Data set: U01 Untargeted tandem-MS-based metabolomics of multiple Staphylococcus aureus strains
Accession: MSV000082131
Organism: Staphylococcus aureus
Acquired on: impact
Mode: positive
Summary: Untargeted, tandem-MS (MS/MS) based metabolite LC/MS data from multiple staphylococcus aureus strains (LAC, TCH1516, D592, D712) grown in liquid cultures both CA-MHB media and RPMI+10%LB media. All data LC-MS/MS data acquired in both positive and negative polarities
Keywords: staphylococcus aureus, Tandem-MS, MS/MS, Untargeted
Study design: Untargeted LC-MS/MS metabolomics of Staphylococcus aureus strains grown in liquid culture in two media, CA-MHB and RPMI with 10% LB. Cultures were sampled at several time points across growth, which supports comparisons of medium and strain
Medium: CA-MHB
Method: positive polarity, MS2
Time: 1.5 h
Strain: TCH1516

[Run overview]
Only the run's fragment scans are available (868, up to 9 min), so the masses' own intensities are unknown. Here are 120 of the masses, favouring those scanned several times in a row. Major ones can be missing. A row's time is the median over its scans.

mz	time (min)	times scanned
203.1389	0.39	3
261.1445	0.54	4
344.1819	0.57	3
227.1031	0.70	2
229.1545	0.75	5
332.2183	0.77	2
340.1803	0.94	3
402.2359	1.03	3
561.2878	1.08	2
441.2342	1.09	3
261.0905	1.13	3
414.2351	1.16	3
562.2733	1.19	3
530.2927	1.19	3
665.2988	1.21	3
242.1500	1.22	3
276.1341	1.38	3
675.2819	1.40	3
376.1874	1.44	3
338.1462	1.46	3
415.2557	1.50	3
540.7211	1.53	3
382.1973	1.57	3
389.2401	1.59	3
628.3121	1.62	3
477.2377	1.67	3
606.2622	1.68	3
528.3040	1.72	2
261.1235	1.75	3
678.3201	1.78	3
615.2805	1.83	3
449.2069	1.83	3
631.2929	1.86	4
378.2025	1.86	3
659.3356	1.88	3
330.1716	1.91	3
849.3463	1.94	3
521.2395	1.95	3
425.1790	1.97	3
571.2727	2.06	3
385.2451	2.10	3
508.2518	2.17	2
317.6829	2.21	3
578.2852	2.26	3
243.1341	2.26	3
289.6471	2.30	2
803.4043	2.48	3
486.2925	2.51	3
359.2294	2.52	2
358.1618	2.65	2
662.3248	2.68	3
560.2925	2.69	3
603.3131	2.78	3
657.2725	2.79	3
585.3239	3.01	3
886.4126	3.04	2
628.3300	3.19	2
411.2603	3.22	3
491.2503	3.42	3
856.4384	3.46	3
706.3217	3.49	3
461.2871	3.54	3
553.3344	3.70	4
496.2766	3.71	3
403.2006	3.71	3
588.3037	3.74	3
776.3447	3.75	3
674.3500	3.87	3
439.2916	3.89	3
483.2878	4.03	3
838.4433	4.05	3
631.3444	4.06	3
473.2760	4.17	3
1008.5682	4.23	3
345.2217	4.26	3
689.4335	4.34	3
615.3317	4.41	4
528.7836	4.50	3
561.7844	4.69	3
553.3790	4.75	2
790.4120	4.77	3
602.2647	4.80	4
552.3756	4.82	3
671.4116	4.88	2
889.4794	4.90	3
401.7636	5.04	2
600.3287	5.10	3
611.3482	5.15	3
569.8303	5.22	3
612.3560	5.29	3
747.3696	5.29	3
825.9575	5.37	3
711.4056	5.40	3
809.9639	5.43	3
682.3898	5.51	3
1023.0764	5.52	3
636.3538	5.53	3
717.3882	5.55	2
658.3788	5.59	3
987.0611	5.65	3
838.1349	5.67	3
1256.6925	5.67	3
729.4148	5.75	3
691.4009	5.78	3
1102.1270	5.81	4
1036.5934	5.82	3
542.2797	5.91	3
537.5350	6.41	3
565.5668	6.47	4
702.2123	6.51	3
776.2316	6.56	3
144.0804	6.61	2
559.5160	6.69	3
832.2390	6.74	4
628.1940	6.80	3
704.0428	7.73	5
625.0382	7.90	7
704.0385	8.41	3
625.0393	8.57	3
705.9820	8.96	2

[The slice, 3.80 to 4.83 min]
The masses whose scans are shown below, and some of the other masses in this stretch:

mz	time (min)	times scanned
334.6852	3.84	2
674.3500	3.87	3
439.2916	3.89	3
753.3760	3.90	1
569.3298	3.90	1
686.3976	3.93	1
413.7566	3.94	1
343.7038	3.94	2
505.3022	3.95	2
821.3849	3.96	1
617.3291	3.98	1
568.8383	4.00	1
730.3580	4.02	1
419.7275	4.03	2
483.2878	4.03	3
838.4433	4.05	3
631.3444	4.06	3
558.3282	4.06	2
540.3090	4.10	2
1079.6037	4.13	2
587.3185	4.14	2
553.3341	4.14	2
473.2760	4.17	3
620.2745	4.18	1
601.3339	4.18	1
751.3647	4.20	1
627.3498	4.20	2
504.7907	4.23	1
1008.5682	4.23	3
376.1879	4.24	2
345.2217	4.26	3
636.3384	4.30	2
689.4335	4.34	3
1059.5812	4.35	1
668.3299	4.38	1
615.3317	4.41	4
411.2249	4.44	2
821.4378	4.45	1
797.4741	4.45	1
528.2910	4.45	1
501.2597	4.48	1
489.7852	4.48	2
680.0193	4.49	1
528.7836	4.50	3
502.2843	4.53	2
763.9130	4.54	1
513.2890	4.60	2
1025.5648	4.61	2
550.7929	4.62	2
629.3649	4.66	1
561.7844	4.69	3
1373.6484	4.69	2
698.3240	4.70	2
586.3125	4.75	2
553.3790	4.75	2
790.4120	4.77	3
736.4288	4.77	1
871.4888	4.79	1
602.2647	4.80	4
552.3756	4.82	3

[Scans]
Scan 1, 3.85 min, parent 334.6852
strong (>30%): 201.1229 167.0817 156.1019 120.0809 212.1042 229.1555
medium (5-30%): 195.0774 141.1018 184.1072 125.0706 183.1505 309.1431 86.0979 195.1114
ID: Small ions: 120.0809 C8H10N+. Possible markers: 120.0809 (phenylalanine immonium).

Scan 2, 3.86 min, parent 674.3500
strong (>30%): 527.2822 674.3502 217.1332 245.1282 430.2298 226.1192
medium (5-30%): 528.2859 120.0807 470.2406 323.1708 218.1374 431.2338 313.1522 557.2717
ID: Likely CC(C)C(NC(=O)C(CO)NC(=O)C(CCC(N)=O)NC(=O)C1CCCN1C(=O)C1CCCN1C(=O)C(N)Cc1ccccc1)C(=O)O or a close isomer (C32H47N7O9, [M+H]+). Estimated probability 0.74. Likely class: Polypeptides.
Peak assignments:
  674.3502 = precursor
  313.1522 = C18H21N2O3+
  245.1282 = C14H17N2O2+
  217.1332 = C13H17N2O+
  120.0807 = C8H10N+

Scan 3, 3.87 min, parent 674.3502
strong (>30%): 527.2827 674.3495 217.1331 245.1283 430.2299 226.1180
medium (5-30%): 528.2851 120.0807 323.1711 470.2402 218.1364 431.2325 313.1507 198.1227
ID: Likely CC(C)C(NC(=O)C(CO)NC(=O)C(CCC(N)=O)NC(=O)C1CCCN1C(=O)C1CCCN1C(=O)C(N)Cc1ccccc1)C(=O)O or a close isomer (C32H47N7O9, [M+H]+). Estimated probability 0.74. Likely class: Polypeptides.
Peak assignments:
  674.3495 = precursor
  245.1283 = C14H17N2O2+
  226.1180 = C10H16N3O3+
  217.1331 = C13H17N2O+
  198.1227 = C9H16N3O2+
  120.0807 = C8H10N+

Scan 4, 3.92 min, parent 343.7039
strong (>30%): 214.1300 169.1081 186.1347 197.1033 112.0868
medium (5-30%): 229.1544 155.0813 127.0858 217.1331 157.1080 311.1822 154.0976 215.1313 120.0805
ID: Small ions: 120.0805 C8H10N+.

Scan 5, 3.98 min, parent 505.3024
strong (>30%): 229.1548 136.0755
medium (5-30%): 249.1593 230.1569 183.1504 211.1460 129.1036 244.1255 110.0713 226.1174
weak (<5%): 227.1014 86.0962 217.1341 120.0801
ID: [M+H]+ of C26H40N4O6; a weak lead is CCC(C)C(NC(=O)C1CCCN1C(=O)C(NC(=O)C(N)Cc1ccc(O)cc1)C(C)CC)C(=O)O or something close to it. Estimated probability 0.52.
Peak assignments:
  249.1593 = C14H21N2O2+
  229.1548 = C11H21N2O3+
  227.1014 = C10H15N2O4+
  226.1174 = C10H16N3O3+
  217.1341 = C13H17N2O+
  211.1460 = C16H19+
  136.0755 = C8H10NO+
  110.0713 = C5H8N3+
  86.0962 = C5H12N+
Chance of each structure for C26H40N4O6 [M+H]+:
  CCC(C)C(NC(=O)C1CCCN1C(=O)C(NC(=O)C(N)Cc1ccc(O)cc1)C(C)CC)C(=O)O (38%)
  CCC(C)C(NC(=O)C1CCCN1C(=O)C(CC(C)C)NC(=O)C(N)Cc1ccc(O)cc1)C(=O)O (in silico) (3%)
  CCC(C)C(NC(=O)C(N)Cc1ccc(O)cc1)C(=O)N1CCCC1C(=O)NC(CC(C)C)C(=O)O (in silico) (3%)
  none of these (56%)

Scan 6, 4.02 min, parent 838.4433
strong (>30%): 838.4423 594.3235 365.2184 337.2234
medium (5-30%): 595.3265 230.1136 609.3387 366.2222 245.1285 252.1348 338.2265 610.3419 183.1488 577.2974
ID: [M+H]+ of C41H59N9O10; a weak lead is CCC(C)C(NC(=O)C1CCCN1C(=O)CNC(=O)C1CCCN1C(=O)C(Cc1ccccc1)NC(=O)C1CCCN1)C(=O)N1CCCC1C(=O)NC(CC(N)=O)C(=O)O or something close to it. Estimated probability 0.52. Likely class: Peptidomimetics.
Peak assignments:
  838.4423 = precursor
  183.1488 = C10H19N2O+

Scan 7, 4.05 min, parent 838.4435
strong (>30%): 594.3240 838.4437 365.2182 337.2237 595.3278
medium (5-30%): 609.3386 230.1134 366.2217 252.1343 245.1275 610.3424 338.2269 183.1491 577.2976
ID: [M+H]+ of C41H59N9O10; a weak lead is CCC(C)C(NC(=O)C1CCCN1C(=O)CNC(=O)C1CCCN1C(=O)C(Cc1ccccc1)NC(=O)C1CCCN1)C(=O)N1CCCC1C(=O)NC(CC(N)=O)C(=O)O or something close to it. Estimated probability 0.52. Likely class: Peptidomimetics.
Peak assignments:
  838.4437 = precursor
  245.1275 = C14H17N2O2+
  183.1491 = C10H19N2O+

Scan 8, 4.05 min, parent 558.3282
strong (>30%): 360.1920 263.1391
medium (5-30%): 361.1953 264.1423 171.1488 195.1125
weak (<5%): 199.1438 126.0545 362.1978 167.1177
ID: Likely CC(C)C(N)C(=O)NC(C(=O)N1CCCC1C(=O)N1CCCC1C(=O)NC(Cc1ccccc1)C(=O)O)C(C)C or a close isomer (C29H43N5O6, [M+H]+). Estimated probability 0.79. Likely class: Polypeptides.
Peak assignments:
  360.1920 = C19H26N3O4+
  263.1391 = C14H19N2O3+
  199.1438 = C10H19N2O2+
  195.1125 = C10H15N2O2+
  171.1488 = C9H19N2O+

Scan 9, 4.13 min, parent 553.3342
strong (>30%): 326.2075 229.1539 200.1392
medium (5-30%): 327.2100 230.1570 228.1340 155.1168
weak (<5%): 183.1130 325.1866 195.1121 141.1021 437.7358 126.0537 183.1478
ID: [M+H]+ of C26H44N6O7; a weak lead is CCC(C)C(NC(=O)C(N)CC(N)=O)C(=O)N1CCCC1C(=O)N1CCCC1C(=O)NC(CC(C)C)C(=O)O or something close to it. Estimated probability 0.52. Likely class: Polypeptides.
Peak assignments:
  229.1539 = C11H21N2O3+
  228.1340 = C10H18N3O3+
  200.1392 = C9H18N3O2+
  183.1130 = C9H15N2O2+
  155.1168 = C8H15N2O+

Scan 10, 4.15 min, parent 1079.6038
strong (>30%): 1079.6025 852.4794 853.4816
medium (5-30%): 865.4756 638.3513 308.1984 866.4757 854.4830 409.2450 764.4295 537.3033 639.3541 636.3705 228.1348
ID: Likely formula C49H82N12O15 ([M+H]+, ion C49H83N12O15+). Estimated probability 0.90. Likely class: Polypeptides. A better scan would help confirm this.
Peak assignments:
  1079.6025 = precursor
  308.1984 = C21H26NO+
Chance of each structure for C49H82N12O15 [M+H]+:
  CCC(C)C(NC(=O)C(N)CC(N)=O)C(=O)N1CCCC1C(=O)N1CCCC1C(=O)NC(CC(C)C)C(=O)NC(C(=O)NC(CCC(N)=O)C(=O)NC(C(=O)N1CCCC1C(=O)NC(C(=O)O)C(C)C)C(C)O)C(C)O (28%)
  none of these (72%)

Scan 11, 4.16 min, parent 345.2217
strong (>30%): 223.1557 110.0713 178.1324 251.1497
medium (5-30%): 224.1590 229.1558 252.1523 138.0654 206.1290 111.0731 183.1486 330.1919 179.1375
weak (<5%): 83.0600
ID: Reads as magnesium adduct ion (MgC13H34N2O5Na+). Estimated probability 0.51.

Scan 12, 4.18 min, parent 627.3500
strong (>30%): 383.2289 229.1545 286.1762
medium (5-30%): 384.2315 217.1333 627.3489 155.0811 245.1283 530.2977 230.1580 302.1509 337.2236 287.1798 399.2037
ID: Likely Isoleucine, L-prolyl-phenylalanyl-prolylglycyl-prolyl-, CCC(C)C(NC(=O)C1CCCN1C(=O)CNC(=O)C1CCCN1C(=O)C(Cc1ccccc1)NC(=O)C1CCCN1)C(=O)O or a close isomer (C32H46N6O7, [M+H]+). Estimated probability 0.71. Likely class: Polypeptides.
Peak assignments:
  627.3489 = precursor
  399.2037 = C21H27N4O4+
  245.1283 = C14H17N2O2+
  229.1545 = C11H21N2O3+
  217.1333 = C13H17N2O+
  155.0811 = C7H11N2O2+

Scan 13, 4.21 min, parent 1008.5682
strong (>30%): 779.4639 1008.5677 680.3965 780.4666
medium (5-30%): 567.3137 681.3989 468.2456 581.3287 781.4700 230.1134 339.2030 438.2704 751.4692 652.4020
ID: [M+H]+ of C46H77N11O14; a weak lead is CCC(C)C(NC(=O)C(CCC(=O)O)NC(=O)C(CC(C)C)NC(=O)C(CCC(N)=O)NC(=O)C1CCCN1C(=O)C(N)C(C)C)C(=O)NC(C(=O)N1CCCC1C(=O)NC(CC(N)=O)C(=O)O)C(C)C or something close to it. Estimated probability 0.64.

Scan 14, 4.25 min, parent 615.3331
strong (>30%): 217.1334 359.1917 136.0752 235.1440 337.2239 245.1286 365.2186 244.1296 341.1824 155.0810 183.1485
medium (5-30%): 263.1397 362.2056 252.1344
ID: Unassigned.

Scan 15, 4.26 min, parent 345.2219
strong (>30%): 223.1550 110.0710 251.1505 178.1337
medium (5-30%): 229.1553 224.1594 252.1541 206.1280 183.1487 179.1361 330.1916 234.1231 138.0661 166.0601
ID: Reads as magnesium adduct ion (MgC13H34N2O5Na+). Estimated probability 0.51.

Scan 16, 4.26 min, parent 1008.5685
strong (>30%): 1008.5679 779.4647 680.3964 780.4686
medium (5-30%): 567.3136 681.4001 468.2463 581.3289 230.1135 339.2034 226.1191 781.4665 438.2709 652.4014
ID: [M+H]+ of C46H77N11O14; a weak lead is CCC(C)C(NC(=O)C(CCC(=O)O)NC(=O)C(CC(C)C)NC(=O)C(CCC(N)=O)NC(=O)C1CCCN1C(=O)C(N)C(C)C)C(=O)NC(C(=O)N1CCCC1C(=O)NC(CC(N)=O)C(=O)O)C(C)C or something close to it. Estimated probability 0.64.

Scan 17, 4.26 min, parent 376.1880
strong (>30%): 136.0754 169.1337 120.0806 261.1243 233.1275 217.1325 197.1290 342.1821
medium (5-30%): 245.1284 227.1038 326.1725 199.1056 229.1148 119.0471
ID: Small ions: 169.1337 C9H17N2O+, 120.0806 C8H10N+. Possible markers: 120.0806 (phenylalanine immonium).

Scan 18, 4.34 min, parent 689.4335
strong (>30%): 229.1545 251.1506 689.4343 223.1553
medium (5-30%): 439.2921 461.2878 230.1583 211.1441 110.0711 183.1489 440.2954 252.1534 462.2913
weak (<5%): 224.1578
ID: [M+H]+ of C34H56N8O7; a weak lead is CC(C)CC(NC(=O)C1CCCN1C(=O)C(CC(C)C)NC(=O)C1CCCN1C(=O)C(CC(C)C)NC(=O)C(N)Cc1cnc[nH]1)C(=O)O or something close to it. Estimated probability 0.51.
Peak assignments:
  689.4343 = precursor
  229.1545 = C11H21N2O3+
  223.1553 = C11H19N4O+
  211.1441 = C11H19N2O2+
  183.1489 = C10H19N2O+
  110.0711 = C5H8N3+
Chance of each structure for C34H56N8O7 [M+H]+:
  CC(C)CC(NC(=O)C1CCCN1C(=O)C(CC(C)C)NC(=O)C1CCCN1C(=O)C(CC(C)C)NC(=O)C(N)Cc1cnc[nH]1)C(=O)O (31%)
  CC(C)CC(N)C(=O)NC(Cc1cnc[nH]1)C(=O)NC(CC(C)C)C(=O)N1CCCC1C(=O)NC(CC(C)C)C(=O)N1CCCC1C(=O)O (4%)
  none of these (65%)

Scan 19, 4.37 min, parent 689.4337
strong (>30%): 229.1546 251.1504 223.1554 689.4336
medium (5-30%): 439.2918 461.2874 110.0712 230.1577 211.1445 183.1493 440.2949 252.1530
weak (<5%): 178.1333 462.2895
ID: [M+H]+ of C34H56N8O7; a weak lead is CC(C)CC(NC(=O)C1CCCN1C(=O)C(CC(C)C)NC(=O)C1CCCN1C(=O)C(CC(C)C)NC(=O)C(N)Cc1cnc[nH]1)C(=O)O or something close to it. Estimated probability 0.51.
Peak assignments:
  689.4336 = precursor
  229.1546 = C11H21N2O3+
  211.1445 = C11H19N2O2+
  183.1493 = C10H19N2O+
  178.1333 = C10H16N3+
  110.0712 = C5H8N3+
Chance of each structure for C34H56N8O7 [M+H]+:
  CC(C)CC(NC(=O)C1CCCN1C(=O)C(CC(C)C)NC(=O)C1CCCN1C(=O)C(CC(C)C)NC(=O)C(N)Cc1cnc[nH]1)C(=O)O (31%)
  CC(C)CC(N)C(=O)NC(Cc1cnc[nH]1)C(=O)NC(CC(C)C)C(=O)N1CCCC1C(=O)NC(CC(C)C)C(=O)N1CCCC1C(=O)O (4%)
  none of these (65%)

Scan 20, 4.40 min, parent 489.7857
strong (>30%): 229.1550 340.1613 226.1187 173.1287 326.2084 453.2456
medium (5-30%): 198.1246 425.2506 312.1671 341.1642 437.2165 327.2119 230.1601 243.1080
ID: Unknown.

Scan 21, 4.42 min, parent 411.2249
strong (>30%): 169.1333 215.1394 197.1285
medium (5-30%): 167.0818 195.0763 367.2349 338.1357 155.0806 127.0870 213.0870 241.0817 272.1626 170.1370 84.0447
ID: Losses from the precursor: CO2 to 367.2349. Small ions: 127.0870 C6H11N2O+, 84.0447 C4H6NO+.

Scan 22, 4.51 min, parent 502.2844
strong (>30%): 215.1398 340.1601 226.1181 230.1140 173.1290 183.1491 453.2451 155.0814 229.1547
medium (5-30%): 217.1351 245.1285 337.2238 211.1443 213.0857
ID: No annotation.

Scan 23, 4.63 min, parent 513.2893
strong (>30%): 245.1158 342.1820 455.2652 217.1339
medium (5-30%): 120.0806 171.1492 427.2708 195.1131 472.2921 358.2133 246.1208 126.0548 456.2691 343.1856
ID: Tentative composition C31H37N4O3+. May be an in-source fragment. Estimated probability 0.56.
Peak assignments:
  455.2652 = C30H35N2O2+ (CH2N2O lost)
  245.1158 = C15H17O3+
  217.1339 = C13H17N2O+
  195.1131 = C10H15N2O2+
  171.1492 = C9H19N2O+
  126.0548 = C6H8NO2+
  120.0806 = C8H10N+

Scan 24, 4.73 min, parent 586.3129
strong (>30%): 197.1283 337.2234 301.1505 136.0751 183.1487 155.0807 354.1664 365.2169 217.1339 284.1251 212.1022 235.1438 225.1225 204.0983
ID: No confident match or formula.

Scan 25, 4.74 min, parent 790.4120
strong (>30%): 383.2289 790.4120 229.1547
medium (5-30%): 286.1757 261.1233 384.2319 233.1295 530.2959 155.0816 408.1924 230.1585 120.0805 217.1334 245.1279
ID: Likely CCC(C)C(NC(=O)C1CCCN1C(=O)CNC(=O)C1CCCN1C(=O)C(Cc1ccccc1)NC(=O)C1CCCN1C(=O)C(N)Cc1ccc(O)cc1)C(=O)O or a close isomer (C41H55N7O9, [M+H]+). Estimated probability 0.71.
Peak assignments:
  790.4120 = precursor
  261.1233 = C14H17N2O3+
  245.1279 = C14H17N2O2+
  233.1295 = C18H17+
  229.1547 = C11H21N2O3+
  217.1334 = C13H17N2O+
  155.0816 = C7H11N2O2+
  120.0805 = C8H10N+

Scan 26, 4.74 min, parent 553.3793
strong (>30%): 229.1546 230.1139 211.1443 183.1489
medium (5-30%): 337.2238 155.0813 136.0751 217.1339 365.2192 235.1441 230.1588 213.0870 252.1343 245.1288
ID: Likely formula C28H49N5O6 ([M+H]+, ion C28H50N5O6+). What was isolated is the M+1 isotope of that ion. Estimated probability 0.83.

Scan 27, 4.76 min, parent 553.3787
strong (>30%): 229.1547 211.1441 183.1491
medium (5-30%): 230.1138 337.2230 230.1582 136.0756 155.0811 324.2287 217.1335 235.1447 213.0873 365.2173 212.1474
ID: Likely formula C28H49N5O6 ([M+H]+, ion C28H50N5O6+). What was isolated is the M+1 isotope of that ion. Estimated probability 0.82.

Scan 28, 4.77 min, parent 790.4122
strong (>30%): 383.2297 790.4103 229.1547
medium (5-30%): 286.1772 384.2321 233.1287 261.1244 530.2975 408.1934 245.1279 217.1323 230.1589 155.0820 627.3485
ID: Likely CCC(C)C(NC(=O)C1CCCN1C(=O)CNC(=O)C1CCCN1C(=O)C(Cc1ccccc1)NC(=O)C1CCCN1C(=O)C(N)Cc1ccc(O)cc1)C(=O)O or a close isomer (C41H55N7O9, [M+H]+). Estimated probability 0.71.
Peak assignments:
  790.4103 = precursor
  245.1279 = C14H17N2O2+
  233.1287 = C13H17N2O2+
  229.1547 = C11H21N2O3+
  217.1323 = C13H17N2O+
  155.0820 = C7H11N2O2+

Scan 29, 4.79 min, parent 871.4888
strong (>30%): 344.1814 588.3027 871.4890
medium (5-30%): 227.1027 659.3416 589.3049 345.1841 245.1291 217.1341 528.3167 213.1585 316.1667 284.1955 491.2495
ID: Likely formula C43H66N8O11 ([M+H]+, ion C43H67N8O11+). Estimated probability 0.76.
Peak assignments:
  871.4890 = precursor
  284.1955 = C14H26N3O3+
  217.1341 = C13H17N2O+
  213.1585 = C11H21N2O2+

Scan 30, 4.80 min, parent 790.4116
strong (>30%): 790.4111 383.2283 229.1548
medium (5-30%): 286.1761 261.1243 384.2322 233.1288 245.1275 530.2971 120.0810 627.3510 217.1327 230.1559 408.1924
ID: Likely CCC(C)C(NC(=O)C1CCCN1C(=O)CNC(=O)C1CCCN1C(=O)C(Cc1ccccc1)NC(=O)C1CCCN1C(=O)C(N)Cc1ccc(O)cc1)C(=O)O or a close isomer (C41H55N7O9, [M+H]+). Estimated probability 0.70.
Peak assignments:
  790.4111 = precursor
  245.1275 = C14H17N2O2+
  233.1288 = C13H17N2O2+
  229.1548 = C11H21N2O3+
  217.1327 = C13H17N2O+
  120.0810 = C8H10N+

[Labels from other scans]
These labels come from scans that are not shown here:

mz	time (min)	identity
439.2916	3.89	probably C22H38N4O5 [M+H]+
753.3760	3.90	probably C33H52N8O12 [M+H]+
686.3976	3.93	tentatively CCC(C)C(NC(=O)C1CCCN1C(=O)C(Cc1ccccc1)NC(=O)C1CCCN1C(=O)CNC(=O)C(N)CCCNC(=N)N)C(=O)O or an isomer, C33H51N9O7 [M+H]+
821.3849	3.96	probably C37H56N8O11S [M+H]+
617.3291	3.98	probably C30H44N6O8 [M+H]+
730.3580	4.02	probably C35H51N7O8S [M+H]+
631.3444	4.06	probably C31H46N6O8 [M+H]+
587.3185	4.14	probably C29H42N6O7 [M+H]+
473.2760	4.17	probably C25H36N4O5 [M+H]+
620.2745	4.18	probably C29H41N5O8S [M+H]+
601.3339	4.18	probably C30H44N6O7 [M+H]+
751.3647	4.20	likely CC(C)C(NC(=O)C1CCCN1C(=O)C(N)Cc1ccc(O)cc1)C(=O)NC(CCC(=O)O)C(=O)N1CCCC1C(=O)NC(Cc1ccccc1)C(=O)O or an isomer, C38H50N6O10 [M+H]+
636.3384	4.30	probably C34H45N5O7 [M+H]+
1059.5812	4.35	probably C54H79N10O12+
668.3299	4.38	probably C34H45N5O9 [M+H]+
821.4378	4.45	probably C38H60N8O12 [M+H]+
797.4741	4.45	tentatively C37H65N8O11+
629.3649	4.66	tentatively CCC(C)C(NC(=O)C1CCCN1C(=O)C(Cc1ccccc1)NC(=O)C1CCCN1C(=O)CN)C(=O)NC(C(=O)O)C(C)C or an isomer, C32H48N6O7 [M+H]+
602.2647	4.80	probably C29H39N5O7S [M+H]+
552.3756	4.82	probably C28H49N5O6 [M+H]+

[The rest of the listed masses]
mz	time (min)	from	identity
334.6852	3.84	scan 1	not assigned
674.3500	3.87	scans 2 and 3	likely CC(C)C(NC(=O)C(CO)NC(=O)C(CCC(N)=O)NC(=O)C1CCCN1C(=O)C1CCCN1C(=O)C(N)Cc1ccccc1)C(=O)O or an isomer, C32H47N7O9 [M+H]+
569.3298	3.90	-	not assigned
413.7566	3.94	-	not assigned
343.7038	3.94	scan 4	not assigned
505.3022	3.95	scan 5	tentatively CCC(C)C(NC(=O)C1CCCN1C(=O)C(NC(=O)C(N)Cc1ccc(O)cc1)C(C)CC)C(=O)O or an isomer, C26H40N4O6 [M+H]+
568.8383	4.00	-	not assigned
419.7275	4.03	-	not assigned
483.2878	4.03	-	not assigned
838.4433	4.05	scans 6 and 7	tentatively CCC(C)C(NC(=O)C1CCCN1C(=O)CNC(=O)C1CCCN1C(=O)C(Cc1ccccc1)NC(=O)C1CCCN1)C(=O)N1CCCC1C(=O)NC(CC(N)=O)C(=O)O or an isomer, C41H59N9O10 [M+H]+
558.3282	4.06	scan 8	likely CC(C)C(N)C(=O)NC(C(=O)N1CCCC1C(=O)N1CCCC1C(=O)NC(Cc1ccccc1)C(=O)O)C(C)C or an isomer, C29H43N5O6 [M+H]+
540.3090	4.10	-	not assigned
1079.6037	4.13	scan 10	probably C49H82N12O15 [M+H]+
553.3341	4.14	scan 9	tentatively CCC(C)C(NC(=O)C(N)CC(N)=O)C(=O)N1CCCC1C(=O)N1CCCC1C(=O)NC(CC(C)C)C(=O)O or an isomer, C26H44N6O7 [M+H]+
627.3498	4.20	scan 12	likely Isoleucine, L-prolyl-phenylalanyl-prolylglycyl-prolyl- or an isomer, C32H46N6O7 [M+H]+
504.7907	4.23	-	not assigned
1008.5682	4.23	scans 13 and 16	tentatively CCC(C)C(NC(=O)C(CCC(=O)O)NC(=O)C(CC(C)C)NC(=O)C(CCC(N)=O)NC(=O)C1CCCN1C(=O)C(N)C(C)C)C(=O)NC(C(=O)N1CCCC1C(=O)NC(CC(N)=O)C(=O)O)C(C)C or an isomer, C46H77N11O14 [M+H]+
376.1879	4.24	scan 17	not assigned
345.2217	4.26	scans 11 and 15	probably a magnesium adduct ion
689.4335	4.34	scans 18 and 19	tentatively CC(C)CC(NC(=O)C1CCCN1C(=O)C(CC(C)C)NC(=O)C1CCCN1C(=O)C(CC(C)C)NC(=O)C(N)Cc1cnc[nH]1)C(=O)O or an isomer, C34H56N8O7 [M+H]+
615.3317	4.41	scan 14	not assigned
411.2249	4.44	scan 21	not assigned
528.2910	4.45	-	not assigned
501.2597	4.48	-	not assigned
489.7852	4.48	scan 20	not assigned
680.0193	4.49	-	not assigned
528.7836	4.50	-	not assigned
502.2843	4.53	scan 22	not assigned
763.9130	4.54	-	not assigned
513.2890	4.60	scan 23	tentatively C31H37N4O3+
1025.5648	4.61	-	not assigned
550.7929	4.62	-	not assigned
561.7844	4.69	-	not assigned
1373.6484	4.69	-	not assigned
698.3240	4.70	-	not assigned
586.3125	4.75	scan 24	not assigned
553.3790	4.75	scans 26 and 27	perhaps an isotope peak of C28H50N5O6+
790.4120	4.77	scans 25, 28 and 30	likely CCC(C)C(NC(=O)C1CCCN1C(=O)CNC(=O)C1CCCN1C(=O)C(Cc1ccccc1)NC(=O)C1CCCN1C(=O)C(N)Cc1ccc(O)cc1)C(=O)O or an isomer, C41H55N7O9 [M+H]+
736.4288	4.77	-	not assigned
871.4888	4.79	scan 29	probably C43H66N8O11 [M+H]+